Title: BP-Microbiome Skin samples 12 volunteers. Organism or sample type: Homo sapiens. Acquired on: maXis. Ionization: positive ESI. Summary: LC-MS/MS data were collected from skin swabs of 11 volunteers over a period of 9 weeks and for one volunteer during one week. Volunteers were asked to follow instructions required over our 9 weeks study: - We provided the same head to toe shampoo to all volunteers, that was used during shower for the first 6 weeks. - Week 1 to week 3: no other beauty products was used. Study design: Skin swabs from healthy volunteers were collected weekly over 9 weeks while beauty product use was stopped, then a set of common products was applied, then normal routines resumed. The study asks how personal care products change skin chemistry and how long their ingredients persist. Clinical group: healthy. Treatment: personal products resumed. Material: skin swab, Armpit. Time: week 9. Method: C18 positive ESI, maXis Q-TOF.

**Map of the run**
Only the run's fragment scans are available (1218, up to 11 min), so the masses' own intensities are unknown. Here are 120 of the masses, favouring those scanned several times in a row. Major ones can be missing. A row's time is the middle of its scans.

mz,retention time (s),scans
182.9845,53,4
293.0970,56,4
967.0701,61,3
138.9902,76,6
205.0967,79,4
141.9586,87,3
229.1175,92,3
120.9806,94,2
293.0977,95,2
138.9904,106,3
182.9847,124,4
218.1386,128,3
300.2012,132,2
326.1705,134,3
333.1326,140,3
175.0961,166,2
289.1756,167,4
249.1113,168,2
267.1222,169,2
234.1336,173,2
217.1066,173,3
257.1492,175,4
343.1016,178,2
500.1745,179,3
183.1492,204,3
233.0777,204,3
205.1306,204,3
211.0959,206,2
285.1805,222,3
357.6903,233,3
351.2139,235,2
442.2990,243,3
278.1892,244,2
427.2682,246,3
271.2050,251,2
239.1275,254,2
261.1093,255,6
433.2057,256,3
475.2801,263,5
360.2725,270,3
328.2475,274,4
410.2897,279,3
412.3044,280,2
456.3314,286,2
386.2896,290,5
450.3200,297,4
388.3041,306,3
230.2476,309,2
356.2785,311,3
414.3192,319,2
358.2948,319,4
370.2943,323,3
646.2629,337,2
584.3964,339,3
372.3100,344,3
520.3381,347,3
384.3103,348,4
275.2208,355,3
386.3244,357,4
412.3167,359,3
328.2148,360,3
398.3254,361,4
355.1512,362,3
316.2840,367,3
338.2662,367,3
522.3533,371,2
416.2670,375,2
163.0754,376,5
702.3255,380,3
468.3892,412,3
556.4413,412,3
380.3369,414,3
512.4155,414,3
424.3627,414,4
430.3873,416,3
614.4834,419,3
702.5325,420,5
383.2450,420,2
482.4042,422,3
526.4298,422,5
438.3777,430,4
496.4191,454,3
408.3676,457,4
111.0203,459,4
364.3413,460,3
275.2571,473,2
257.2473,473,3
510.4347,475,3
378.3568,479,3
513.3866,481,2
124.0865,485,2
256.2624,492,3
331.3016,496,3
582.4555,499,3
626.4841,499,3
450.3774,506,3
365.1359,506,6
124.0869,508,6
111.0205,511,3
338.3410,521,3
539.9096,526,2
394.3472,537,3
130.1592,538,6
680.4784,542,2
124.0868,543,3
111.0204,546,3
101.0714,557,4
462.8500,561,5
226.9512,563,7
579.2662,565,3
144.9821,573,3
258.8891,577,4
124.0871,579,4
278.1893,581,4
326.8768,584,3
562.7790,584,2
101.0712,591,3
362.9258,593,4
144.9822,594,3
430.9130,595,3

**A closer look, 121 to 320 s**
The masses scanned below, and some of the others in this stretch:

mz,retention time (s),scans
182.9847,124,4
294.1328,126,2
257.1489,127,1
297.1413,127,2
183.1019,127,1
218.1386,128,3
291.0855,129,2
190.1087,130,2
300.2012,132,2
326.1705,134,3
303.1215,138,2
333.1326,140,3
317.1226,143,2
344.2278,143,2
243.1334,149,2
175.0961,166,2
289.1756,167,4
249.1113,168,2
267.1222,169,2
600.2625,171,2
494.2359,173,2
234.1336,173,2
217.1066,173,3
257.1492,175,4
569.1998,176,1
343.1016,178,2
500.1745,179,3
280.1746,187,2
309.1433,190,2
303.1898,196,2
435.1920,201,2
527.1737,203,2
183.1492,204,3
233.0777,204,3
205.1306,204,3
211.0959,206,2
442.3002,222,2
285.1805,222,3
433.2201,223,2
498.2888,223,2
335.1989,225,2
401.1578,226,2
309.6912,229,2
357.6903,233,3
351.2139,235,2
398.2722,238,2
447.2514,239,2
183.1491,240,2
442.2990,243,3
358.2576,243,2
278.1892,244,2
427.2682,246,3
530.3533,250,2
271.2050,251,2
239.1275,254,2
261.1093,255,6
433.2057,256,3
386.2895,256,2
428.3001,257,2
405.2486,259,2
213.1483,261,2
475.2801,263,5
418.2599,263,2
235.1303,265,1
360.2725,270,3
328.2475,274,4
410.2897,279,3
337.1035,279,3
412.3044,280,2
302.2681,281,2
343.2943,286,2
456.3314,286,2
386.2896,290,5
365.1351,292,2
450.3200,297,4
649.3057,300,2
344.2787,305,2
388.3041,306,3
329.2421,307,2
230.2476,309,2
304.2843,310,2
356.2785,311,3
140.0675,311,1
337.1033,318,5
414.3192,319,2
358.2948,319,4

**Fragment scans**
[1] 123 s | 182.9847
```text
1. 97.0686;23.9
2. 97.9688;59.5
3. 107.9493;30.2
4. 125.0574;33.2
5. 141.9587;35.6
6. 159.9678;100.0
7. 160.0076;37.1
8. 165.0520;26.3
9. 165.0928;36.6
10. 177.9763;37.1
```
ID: Reads as inorganic or metal-containing ion. This scan alone may not settle the call. (p = 0.78)

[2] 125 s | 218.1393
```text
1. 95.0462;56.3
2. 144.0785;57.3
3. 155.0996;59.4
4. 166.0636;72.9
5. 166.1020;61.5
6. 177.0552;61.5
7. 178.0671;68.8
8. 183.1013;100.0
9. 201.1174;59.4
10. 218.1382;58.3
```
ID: Tentative composition C10H20NO4+. Some main peaks are unassigned, so the spectrum may be mixed.

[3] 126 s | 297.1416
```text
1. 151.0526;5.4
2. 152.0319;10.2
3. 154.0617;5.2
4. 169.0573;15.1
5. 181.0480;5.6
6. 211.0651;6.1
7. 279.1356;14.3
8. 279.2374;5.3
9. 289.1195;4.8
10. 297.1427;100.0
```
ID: Tentative composition C12H22N2NaO5+. This scan alone may not settle the call.

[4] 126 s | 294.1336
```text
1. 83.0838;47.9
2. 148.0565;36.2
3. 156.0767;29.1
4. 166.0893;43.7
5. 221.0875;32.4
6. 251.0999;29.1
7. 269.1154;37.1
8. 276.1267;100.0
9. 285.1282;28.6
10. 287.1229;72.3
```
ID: Tentative composition C15H20NO5+. This scan alone may not settle the call. Some main peaks are unassigned, so the spectrum may be mixed.

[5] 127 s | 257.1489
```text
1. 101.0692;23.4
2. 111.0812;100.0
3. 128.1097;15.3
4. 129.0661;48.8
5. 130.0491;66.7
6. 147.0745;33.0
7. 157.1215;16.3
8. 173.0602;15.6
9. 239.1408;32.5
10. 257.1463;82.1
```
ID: Unknown.

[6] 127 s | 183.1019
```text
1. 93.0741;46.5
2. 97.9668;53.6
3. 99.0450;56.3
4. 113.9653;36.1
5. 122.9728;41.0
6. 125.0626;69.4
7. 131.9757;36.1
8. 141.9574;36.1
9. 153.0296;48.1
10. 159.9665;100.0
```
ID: Fragments with one fitting formula: 99.0450 C5H7O2+.

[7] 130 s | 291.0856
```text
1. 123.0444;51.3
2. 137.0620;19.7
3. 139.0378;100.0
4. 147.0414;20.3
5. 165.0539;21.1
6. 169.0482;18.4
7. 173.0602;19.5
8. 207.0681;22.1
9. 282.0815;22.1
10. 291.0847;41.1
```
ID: Tentatively epicatechin, Oc1cc(O)c2c(c1)OC(c1ccc(O)c(O)c1)C(O)C2 or a related isomer (C15H14O6, [M+H]+). Some main peaks are unassigned, so the spectrum may be mixed.

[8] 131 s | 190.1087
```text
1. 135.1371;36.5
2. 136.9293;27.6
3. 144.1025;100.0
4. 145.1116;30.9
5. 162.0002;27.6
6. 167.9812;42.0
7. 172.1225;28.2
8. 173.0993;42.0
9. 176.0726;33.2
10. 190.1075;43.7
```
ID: Composition C8H16NO4+; not identified further. This scan alone may not settle the call. Some main peaks are unassigned, so the spectrum may be mixed.

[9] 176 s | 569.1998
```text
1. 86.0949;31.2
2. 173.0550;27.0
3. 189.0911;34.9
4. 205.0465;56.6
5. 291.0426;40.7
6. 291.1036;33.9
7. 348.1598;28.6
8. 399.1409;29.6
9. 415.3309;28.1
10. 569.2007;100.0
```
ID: Fragments with one fitting formula: 86.0949 C5H12N+. Commonly read as 86.0949 (leucine or isoleucine immonium), though other structures fit.

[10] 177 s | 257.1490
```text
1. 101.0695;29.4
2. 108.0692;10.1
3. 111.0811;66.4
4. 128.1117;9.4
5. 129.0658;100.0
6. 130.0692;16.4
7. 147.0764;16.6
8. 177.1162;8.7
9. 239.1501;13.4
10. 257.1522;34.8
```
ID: Likely formula C12H20N2O4 ([M+H]+, ion C12H21N2O4+). (p = 0.93). Likely class: Carboxylic acids and derivatives.
Peaks:
- 257.1522 precursor
- 147.0764 C5H11N2O3+
- 129.0658 C5H9N2O2+
- 111.0811 C7H11O+
- 101.0695 C4H9N2O+

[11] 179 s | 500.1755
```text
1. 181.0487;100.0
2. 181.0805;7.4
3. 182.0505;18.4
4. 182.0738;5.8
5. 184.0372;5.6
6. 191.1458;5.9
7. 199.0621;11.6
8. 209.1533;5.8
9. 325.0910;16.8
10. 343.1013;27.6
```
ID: Likely formula C22H26O12 ([M+NH4]+, ion C22H30NO12+). (p = 0.90). Likely class: Tannins.
Peaks:
- 343.1013 C15H19O9+
- 325.0910 C15H17O8+
- 209.1533 C13H21O2+
- 181.0487 C9H9O4+
Candidates for C22H26O12 [M+NH4]+, with the chance of each:
- 0.23 4-Hydroxy-2-methoxyphenol 1-O-(6-O-syringoyl)glucoside, COc1cc(O)ccc1OC1OC(COC(=O)c2cc(OC)c(O)c(OC)c2)C(O)C(O)C1O
- 0.12 COc1cc(OC2OC(COC(=O)c3cc(OC)c(O)c(OC)c3)C(O)C(O)C2O)ccc1O
- 0.65 none of these

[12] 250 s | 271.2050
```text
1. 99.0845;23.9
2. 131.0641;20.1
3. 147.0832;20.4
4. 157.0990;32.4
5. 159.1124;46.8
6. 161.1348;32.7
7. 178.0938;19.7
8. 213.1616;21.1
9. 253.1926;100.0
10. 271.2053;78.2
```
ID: Composition C19H27O+; not identified further. Some main peaks are unassigned, so the spectrum may be mixed.

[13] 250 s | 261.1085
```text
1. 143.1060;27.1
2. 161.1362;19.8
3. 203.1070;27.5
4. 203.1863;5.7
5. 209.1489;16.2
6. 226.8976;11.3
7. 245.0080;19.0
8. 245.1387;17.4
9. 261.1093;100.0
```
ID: Tentative composition C13H18NaO4+. This scan alone may not settle the call.

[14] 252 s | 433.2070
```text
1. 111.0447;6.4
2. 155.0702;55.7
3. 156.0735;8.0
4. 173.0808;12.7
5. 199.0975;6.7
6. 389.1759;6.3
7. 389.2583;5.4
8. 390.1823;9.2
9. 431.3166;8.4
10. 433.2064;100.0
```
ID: [M+H]+ of C20H32O10; best candidate, uncertain: 1,4,7,14,17,20-hexaoxacyclohexacosane-8,13,21,26-tetrone, O=C1CCCCC(=O)OCCOCCOC(=O)CCCCC(=O)OCCOCCO1. (p = 0.61). Likely class: Carboxylic acids and derivatives. This scan alone may not settle the call.
Peaks:
- 433.2064 precursor
- 199.0975 C10H15O4+
- 173.0808 C8H13O4+
- 155.0702 C8H11O3+
- 111.0447 C6H7O2+
Candidates for C20H32O10 [M+H]+, with the chance of each:
- 0.61 1,4,7,14,17,20-hexaoxacyclohexacosane-8,13,21,26-tetrone, O=C1CCCCC(=O)OCCOCCOC(=O)CCCCC(=O)OCCOCCO1
- 0.39 none of these

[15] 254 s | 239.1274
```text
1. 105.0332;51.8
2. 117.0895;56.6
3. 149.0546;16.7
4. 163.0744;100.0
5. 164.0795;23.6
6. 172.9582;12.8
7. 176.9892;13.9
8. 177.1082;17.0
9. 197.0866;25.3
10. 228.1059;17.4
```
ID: Likely formula C13H18O4 ([M+H]+, ion C13H19O4+). This scan alone may not settle the call. (p = 0.89).
Peaks:
- 163.0744 C10H11O2+ loss of C3H8O2
- 117.0895 C6H13O2+
- 105.0332 C7H5O+
Candidates for C13H18O4 [M+H]+, with the chance of each:
- 0.37 1-(2-hydroxypropoxy)propan-2-yl benzoate, CC(O)COCC(C)OC(=O)c1ccccc1
- 0.09 1-(1-hydroxypropan-2-yloxy)propan-2-yl benzoate, CC(CO)OCC(C)OC(=O)c1ccccc1
- 0.54 none of these

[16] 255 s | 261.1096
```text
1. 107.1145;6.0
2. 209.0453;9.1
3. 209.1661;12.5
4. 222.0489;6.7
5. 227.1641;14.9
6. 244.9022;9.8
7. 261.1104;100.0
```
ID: Appears at about the same time as scan 15, and together they fit one molecule, C13H18O4, as [M+H]+ there and [M+Na]+ here. So this ion is probably C13H18NaO4+.

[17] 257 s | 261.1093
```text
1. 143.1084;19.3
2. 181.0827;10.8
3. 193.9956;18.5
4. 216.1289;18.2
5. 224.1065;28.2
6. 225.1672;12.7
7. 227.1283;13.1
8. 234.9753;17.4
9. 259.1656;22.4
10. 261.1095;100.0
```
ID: Elutes with scan 15, and the two masses fit one molecule, C13H18O4, as [M+H]+ there and [M+Na]+ here. So this ion is probably C13H18NaO4+.

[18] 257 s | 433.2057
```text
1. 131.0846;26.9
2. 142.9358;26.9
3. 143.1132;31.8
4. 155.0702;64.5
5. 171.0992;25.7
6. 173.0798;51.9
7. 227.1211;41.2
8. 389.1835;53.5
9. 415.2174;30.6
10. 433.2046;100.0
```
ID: Composition C20H33O10+; not identified further. This scan alone may not settle the call. Some main peaks are unassigned, so the spectrum may be mixed.

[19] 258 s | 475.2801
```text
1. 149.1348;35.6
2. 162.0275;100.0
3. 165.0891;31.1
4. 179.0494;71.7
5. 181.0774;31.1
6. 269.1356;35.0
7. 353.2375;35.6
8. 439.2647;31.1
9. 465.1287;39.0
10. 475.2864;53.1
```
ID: Tentative composition C23H43N2O6S+. This scan alone may not settle the call. (p = 0.64).
Peaks:
- 475.2864 precursor
- 439.2647 C23H39N2O4S+ loss of 2 H2O
- 269.1356 C14H21O5+
- 181.0774 C12H9N2+

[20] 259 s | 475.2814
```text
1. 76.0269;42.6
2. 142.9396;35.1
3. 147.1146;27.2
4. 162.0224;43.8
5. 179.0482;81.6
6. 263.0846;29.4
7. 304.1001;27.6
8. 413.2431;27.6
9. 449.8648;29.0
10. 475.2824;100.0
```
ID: Likely formula C23H42N2O6S ([M+H]+, ion C23H43N2O6S+). (p = 0.73). Likely class: Carboxylic acids and derivatives. This scan alone may not settle the call.
Peaks:
- 475.2824 precursor
- 413.2431 C21H37N2O4S+ loss of C2H6O2
- 162.0224 C5H8NO3S+

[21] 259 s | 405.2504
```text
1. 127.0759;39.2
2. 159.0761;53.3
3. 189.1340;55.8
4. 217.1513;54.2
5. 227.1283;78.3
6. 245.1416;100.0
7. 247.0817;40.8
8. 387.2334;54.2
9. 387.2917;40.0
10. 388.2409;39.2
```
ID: Composition C20H37O8+; not identified further. This scan alone may not settle the call. Some main peaks are unassigned, so the spectrum may be mixed.

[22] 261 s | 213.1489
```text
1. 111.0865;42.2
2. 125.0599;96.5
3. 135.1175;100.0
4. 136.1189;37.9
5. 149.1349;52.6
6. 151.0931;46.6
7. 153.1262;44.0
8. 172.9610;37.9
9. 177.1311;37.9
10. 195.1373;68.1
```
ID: Likely formula C12H20O3 ([M+H]+, ion C12H21O3+). (p = 0.90).
Peaks:
- 195.1373 C12H19O2+ loss of H2O
- 153.1262 C10H17O+ loss of C2H4O2
- 135.1175 C10H15+ loss of C2H6O3
- 125.0599 C7H9O2+ loss of C5H12O
Candidates for C12H20O3 [M+H]+, with the chance of each:
- 0.43 Dihydrojasmonic Acid, CCCCCC1C(=O)CCC1CC(=O)O
- 0.04 cucurbic acid, CCC=CCC1C(O)CCC1CC(=O)O
- 0.03 2-[(1R)-1-pentyl-6-oxabicyclo[3.1.0]hexan-2-yl]acetic acid, CCCCCC12OC1CCC2CC(=O)O
- 0.50 none of these

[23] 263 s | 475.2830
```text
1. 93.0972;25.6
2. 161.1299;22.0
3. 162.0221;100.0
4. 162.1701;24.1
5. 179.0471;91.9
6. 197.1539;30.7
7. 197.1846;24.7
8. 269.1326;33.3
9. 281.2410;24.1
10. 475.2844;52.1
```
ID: Likely formula C23H42N2O6S ([M+H]+, ion C23H43N2O6S+). (p = 0.76). Likely class: Carboxylic acids and derivatives. This scan alone may not settle the call.
Peaks:
- 475.2844 precursor
- 269.1326 C13H21N2O2S+
- 197.1539 C12H21O2+
- 179.0471 C5H11N2O3S+
- 162.0221 C5H8NO3S+

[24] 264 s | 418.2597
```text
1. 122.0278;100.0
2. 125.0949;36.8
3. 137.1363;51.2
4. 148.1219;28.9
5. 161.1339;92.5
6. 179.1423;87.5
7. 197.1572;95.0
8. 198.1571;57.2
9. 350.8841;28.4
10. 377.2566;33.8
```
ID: Composition C21H40NO5S+; not identified further. This scan alone may not settle the call.

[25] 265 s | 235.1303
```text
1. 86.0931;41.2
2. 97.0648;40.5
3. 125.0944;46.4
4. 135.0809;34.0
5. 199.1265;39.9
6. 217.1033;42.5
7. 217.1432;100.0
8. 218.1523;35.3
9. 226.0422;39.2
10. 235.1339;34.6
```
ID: Elutes with scan 22, and together they fit one molecule, C12H20O3, as [M+H]+ there and [M+Na]+ here. So this ion is probably C12H20NaO3+.

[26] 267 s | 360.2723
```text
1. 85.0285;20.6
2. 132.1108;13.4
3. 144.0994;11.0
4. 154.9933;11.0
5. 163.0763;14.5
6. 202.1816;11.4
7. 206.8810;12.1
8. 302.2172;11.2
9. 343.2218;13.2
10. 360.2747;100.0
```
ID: Tentative composition C19H38NO5+. This scan alone may not settle the call.

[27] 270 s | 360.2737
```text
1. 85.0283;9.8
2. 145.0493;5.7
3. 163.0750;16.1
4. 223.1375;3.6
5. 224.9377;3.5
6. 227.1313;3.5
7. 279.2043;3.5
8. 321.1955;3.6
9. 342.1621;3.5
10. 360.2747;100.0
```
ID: Tentative composition C19H38NO5+. This scan alone may not settle the call.

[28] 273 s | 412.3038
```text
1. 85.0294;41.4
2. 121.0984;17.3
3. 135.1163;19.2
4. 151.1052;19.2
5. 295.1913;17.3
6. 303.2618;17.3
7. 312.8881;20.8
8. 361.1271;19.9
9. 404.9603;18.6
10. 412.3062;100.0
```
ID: Tentative composition C23H42NO5+. This scan alone may not settle the call. Some main peaks are unassigned, so the spectrum may be mixed.

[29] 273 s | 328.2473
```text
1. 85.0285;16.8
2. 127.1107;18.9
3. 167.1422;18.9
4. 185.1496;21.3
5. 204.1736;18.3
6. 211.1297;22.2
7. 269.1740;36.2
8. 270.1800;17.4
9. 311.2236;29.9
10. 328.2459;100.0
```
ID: Tentative composition C18H34NO4+.

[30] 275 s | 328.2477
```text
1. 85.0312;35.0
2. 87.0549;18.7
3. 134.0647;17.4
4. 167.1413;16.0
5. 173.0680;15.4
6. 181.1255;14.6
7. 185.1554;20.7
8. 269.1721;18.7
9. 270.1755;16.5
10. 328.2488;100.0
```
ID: Composition C18H34NO4+; not identified further.

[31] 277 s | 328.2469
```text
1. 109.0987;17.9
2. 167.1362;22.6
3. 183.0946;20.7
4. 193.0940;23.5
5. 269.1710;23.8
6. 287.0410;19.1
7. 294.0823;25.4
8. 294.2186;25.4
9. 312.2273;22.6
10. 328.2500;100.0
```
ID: Tentative composition C18H34NO4+. This scan alone may not settle the call. Some main peaks are unassigned, so the spectrum may be mixed.

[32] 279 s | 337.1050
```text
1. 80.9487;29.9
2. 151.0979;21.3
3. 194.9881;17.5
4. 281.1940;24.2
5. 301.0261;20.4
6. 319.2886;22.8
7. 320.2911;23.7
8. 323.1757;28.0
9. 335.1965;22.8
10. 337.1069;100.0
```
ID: Tentative composition C18H18NaO5+. Another ion of the same compound would help confirm this. Some main peaks are unassigned, so the spectrum may be mixed.

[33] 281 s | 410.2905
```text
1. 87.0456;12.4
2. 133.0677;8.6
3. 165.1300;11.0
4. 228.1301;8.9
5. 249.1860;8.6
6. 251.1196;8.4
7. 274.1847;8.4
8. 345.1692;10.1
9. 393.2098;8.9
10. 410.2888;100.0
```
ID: Tentative composition C23H40NO5+.

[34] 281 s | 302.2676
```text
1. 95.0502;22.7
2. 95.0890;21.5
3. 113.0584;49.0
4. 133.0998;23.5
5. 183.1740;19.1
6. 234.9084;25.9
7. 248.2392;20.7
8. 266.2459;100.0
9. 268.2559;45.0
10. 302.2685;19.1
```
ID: Tentative composition C17H36NO3+. This scan alone may not settle the call. (p = 0.88).
Peaks:
- 302.2685 precursor
- 266.2459 C17H32NO+ loss of 2 H2O
- 248.2392 C17H30N+ loss of 3 H2O
- 183.1740 C12H23O+
- 133.0998 C10H13+
- 113.0584 C6H9O2+
- 95.0502 C6H7O+

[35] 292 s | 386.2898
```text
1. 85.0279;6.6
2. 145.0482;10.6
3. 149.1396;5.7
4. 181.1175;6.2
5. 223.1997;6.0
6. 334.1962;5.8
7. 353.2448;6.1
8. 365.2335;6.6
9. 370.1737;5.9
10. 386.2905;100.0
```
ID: Lipid: CAR 14:1;O (C21H39NO5, [M+H]+).
Peaks:
- 386.2905 precursor
- 145.0482 C6H9O4+
- 85.0279 C4H5O2+

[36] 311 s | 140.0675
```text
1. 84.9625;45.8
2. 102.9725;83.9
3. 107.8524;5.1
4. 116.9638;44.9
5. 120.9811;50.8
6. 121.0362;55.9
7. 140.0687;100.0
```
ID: Tentative composition C5H11NNaO2+. Another ion of the same compound would help confirm this. Some main peaks are unassigned, so the spectrum may be mixed.

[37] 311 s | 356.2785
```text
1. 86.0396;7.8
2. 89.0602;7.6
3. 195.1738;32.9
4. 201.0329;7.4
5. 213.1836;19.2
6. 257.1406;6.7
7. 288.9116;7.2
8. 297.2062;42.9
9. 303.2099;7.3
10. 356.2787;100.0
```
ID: Tentative composition C20H38NO4+. (p = 0.61). Likely class: Fatty Acyls.
Peaks:
- 356.2787 precursor
- 297.2062 C17H29O4+ loss of C3H9N
- 213.1836 C13H25O2+
- 195.1738 C13H23O+

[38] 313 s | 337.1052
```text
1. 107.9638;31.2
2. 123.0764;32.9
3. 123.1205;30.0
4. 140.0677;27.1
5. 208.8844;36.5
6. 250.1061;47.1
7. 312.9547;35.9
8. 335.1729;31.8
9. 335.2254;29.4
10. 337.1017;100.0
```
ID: Tentative composition C18H18NaO5+. Another ion of the same compound would help confirm this. Some main peaks are unassigned, so the spectrum may be mixed.

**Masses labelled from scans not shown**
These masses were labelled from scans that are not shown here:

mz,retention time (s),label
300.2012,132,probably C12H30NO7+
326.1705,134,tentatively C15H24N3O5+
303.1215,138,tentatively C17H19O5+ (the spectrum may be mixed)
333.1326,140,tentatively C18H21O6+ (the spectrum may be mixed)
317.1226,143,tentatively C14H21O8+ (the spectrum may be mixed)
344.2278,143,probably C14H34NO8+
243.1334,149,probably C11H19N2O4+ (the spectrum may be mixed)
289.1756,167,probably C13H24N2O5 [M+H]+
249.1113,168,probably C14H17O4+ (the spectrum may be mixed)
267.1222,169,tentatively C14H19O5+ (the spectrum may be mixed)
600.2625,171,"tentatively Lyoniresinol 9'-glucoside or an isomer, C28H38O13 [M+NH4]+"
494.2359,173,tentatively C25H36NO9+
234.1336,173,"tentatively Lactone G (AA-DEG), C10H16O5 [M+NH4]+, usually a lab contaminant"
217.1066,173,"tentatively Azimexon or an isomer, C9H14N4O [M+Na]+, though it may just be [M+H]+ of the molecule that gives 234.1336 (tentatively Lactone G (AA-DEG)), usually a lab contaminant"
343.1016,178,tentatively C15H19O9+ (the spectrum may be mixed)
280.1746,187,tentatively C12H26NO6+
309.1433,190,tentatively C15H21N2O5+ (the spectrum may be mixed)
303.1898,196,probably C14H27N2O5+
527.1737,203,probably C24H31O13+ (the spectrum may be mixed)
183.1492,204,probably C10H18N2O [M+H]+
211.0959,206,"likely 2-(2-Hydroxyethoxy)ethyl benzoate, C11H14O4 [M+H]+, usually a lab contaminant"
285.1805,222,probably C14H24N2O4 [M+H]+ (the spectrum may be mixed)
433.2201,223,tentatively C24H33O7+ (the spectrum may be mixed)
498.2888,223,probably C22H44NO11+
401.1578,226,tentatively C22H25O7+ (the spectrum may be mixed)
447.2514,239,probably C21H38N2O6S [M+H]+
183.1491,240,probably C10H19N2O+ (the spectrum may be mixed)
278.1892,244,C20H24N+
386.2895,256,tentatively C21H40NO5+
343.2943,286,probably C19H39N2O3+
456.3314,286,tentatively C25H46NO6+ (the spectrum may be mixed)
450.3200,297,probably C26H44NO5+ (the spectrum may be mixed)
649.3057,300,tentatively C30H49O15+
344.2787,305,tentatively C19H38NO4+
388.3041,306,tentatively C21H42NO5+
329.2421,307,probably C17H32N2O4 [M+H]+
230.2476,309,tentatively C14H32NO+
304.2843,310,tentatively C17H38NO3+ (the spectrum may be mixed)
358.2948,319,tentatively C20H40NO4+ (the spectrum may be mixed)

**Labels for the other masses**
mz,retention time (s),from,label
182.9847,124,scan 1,probably an inorganic or metal-containing ion
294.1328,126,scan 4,tentatively C15H20NO5+ (the spectrum may be mixed)
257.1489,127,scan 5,unlabelled
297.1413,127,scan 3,tentatively C12H22N2NaO5+
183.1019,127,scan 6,unlabelled
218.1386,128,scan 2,tentatively C10H20NO4+ (the spectrum may be mixed)
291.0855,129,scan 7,"tentatively epicatechin or an isomer, C15H14O6 [M+H]+ (the spectrum may be mixed)"
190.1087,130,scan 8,probably C8H16NO4+ (the spectrum may be mixed)
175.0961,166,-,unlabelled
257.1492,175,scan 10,probably C12H20N2O4 [M+H]+
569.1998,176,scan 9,unlabelled
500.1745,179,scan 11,probably C22H26O12 [M+NH4]+
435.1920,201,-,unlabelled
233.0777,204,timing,"probably [M+Na]+ of the molecule that gives 211.0959 (likely 2-(2-Hydroxyethoxy)ethyl benzoate), usually a lab contaminant"
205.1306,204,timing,probably [M+Na]+ of the molecule that gives 183.1492 (C10H18N2O)
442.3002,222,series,"likely a PEG-type polymer or detergent, one of a series 44.026 Da apart in neutral mass"
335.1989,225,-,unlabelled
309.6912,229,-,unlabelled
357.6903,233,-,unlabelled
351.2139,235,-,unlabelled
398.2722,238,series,"likely a PEG-type polymer or detergent, one of a series 44.026 Da apart in neutral mass"
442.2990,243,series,"likely a PEG-type polymer or detergent, one of a series 44.026 Da apart in neutral mass"
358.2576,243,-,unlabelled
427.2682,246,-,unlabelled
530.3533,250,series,"likely a PEG-type polymer or detergent, one of a series 44.026 Da apart in neutral mass"
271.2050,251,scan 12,probably C19H27O+ (the spectrum may be mixed)
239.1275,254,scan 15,probably C13H18O4 [M+H]+
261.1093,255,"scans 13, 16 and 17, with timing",probably [M+Na]+ of the molecule that gives 239.1275 (C13H18O4)
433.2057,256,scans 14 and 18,"tentatively 1,4,7,14,17,20-hexaoxacyclohexacosane-8,13,21,26-tetrone, C20H32O10 [M+H]+, usually a lab contaminant"
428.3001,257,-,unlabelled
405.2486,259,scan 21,probably C20H37O8+ (the spectrum may be mixed)
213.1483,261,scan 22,probably C12H20O3 [M+H]+
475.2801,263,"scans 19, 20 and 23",probably C23H42N2O6S [M+H]+
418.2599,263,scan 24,probably C21H40NO5S+
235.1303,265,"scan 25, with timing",probably [M+Na]+ of the molecule that gives 213.1483 (C12H20O3)
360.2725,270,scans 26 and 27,tentatively C19H38NO5+
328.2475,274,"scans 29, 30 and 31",tentatively C18H34NO4+
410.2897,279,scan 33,tentatively C23H40NO5+
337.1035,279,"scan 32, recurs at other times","tentatively C18H18NaO5+ (the spectrum may be mixed) (perhaps background, or a peak's tail)"
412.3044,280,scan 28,tentatively C23H42NO5+ (the spectrum may be mixed)
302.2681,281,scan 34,tentatively C17H36NO3+
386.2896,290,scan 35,"CAR 14:1;O, C21H39NO5 [M+H]+"
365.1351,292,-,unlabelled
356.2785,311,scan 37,tentatively C20H38NO4+
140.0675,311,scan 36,tentatively C5H11NNaO2+ (the spectrum may be mixed)
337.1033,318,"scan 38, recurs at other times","tentatively C18H18NaO5+ (the spectrum may be mixed) (perhaps background, or a peak's tail)"
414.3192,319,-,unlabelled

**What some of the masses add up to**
- At 204 s, 2 masses probably come from one molecule, C10H18N2O: 183.1492 [M+H]+ and 205.1306 [M+Na]+.
- At 206 s, 2 masses probably come from one molecule, likely 2-(2-Hydroxyethoxy)ethyl benzoate (C11H14O4), usually a lab contaminant: 211.0959 [M+H]+ and 233.0777 [M+Na]+.
- At 254 s, 2 masses probably come from one molecule, C13H18O4: 239.1275 [M+H]+ and 261.1093 [M+Na]+.
- At 261 s, 2 masses probably come from one molecule, C12H20O3: 213.1483 [M+H]+ and 235.1303 [M+Na]+.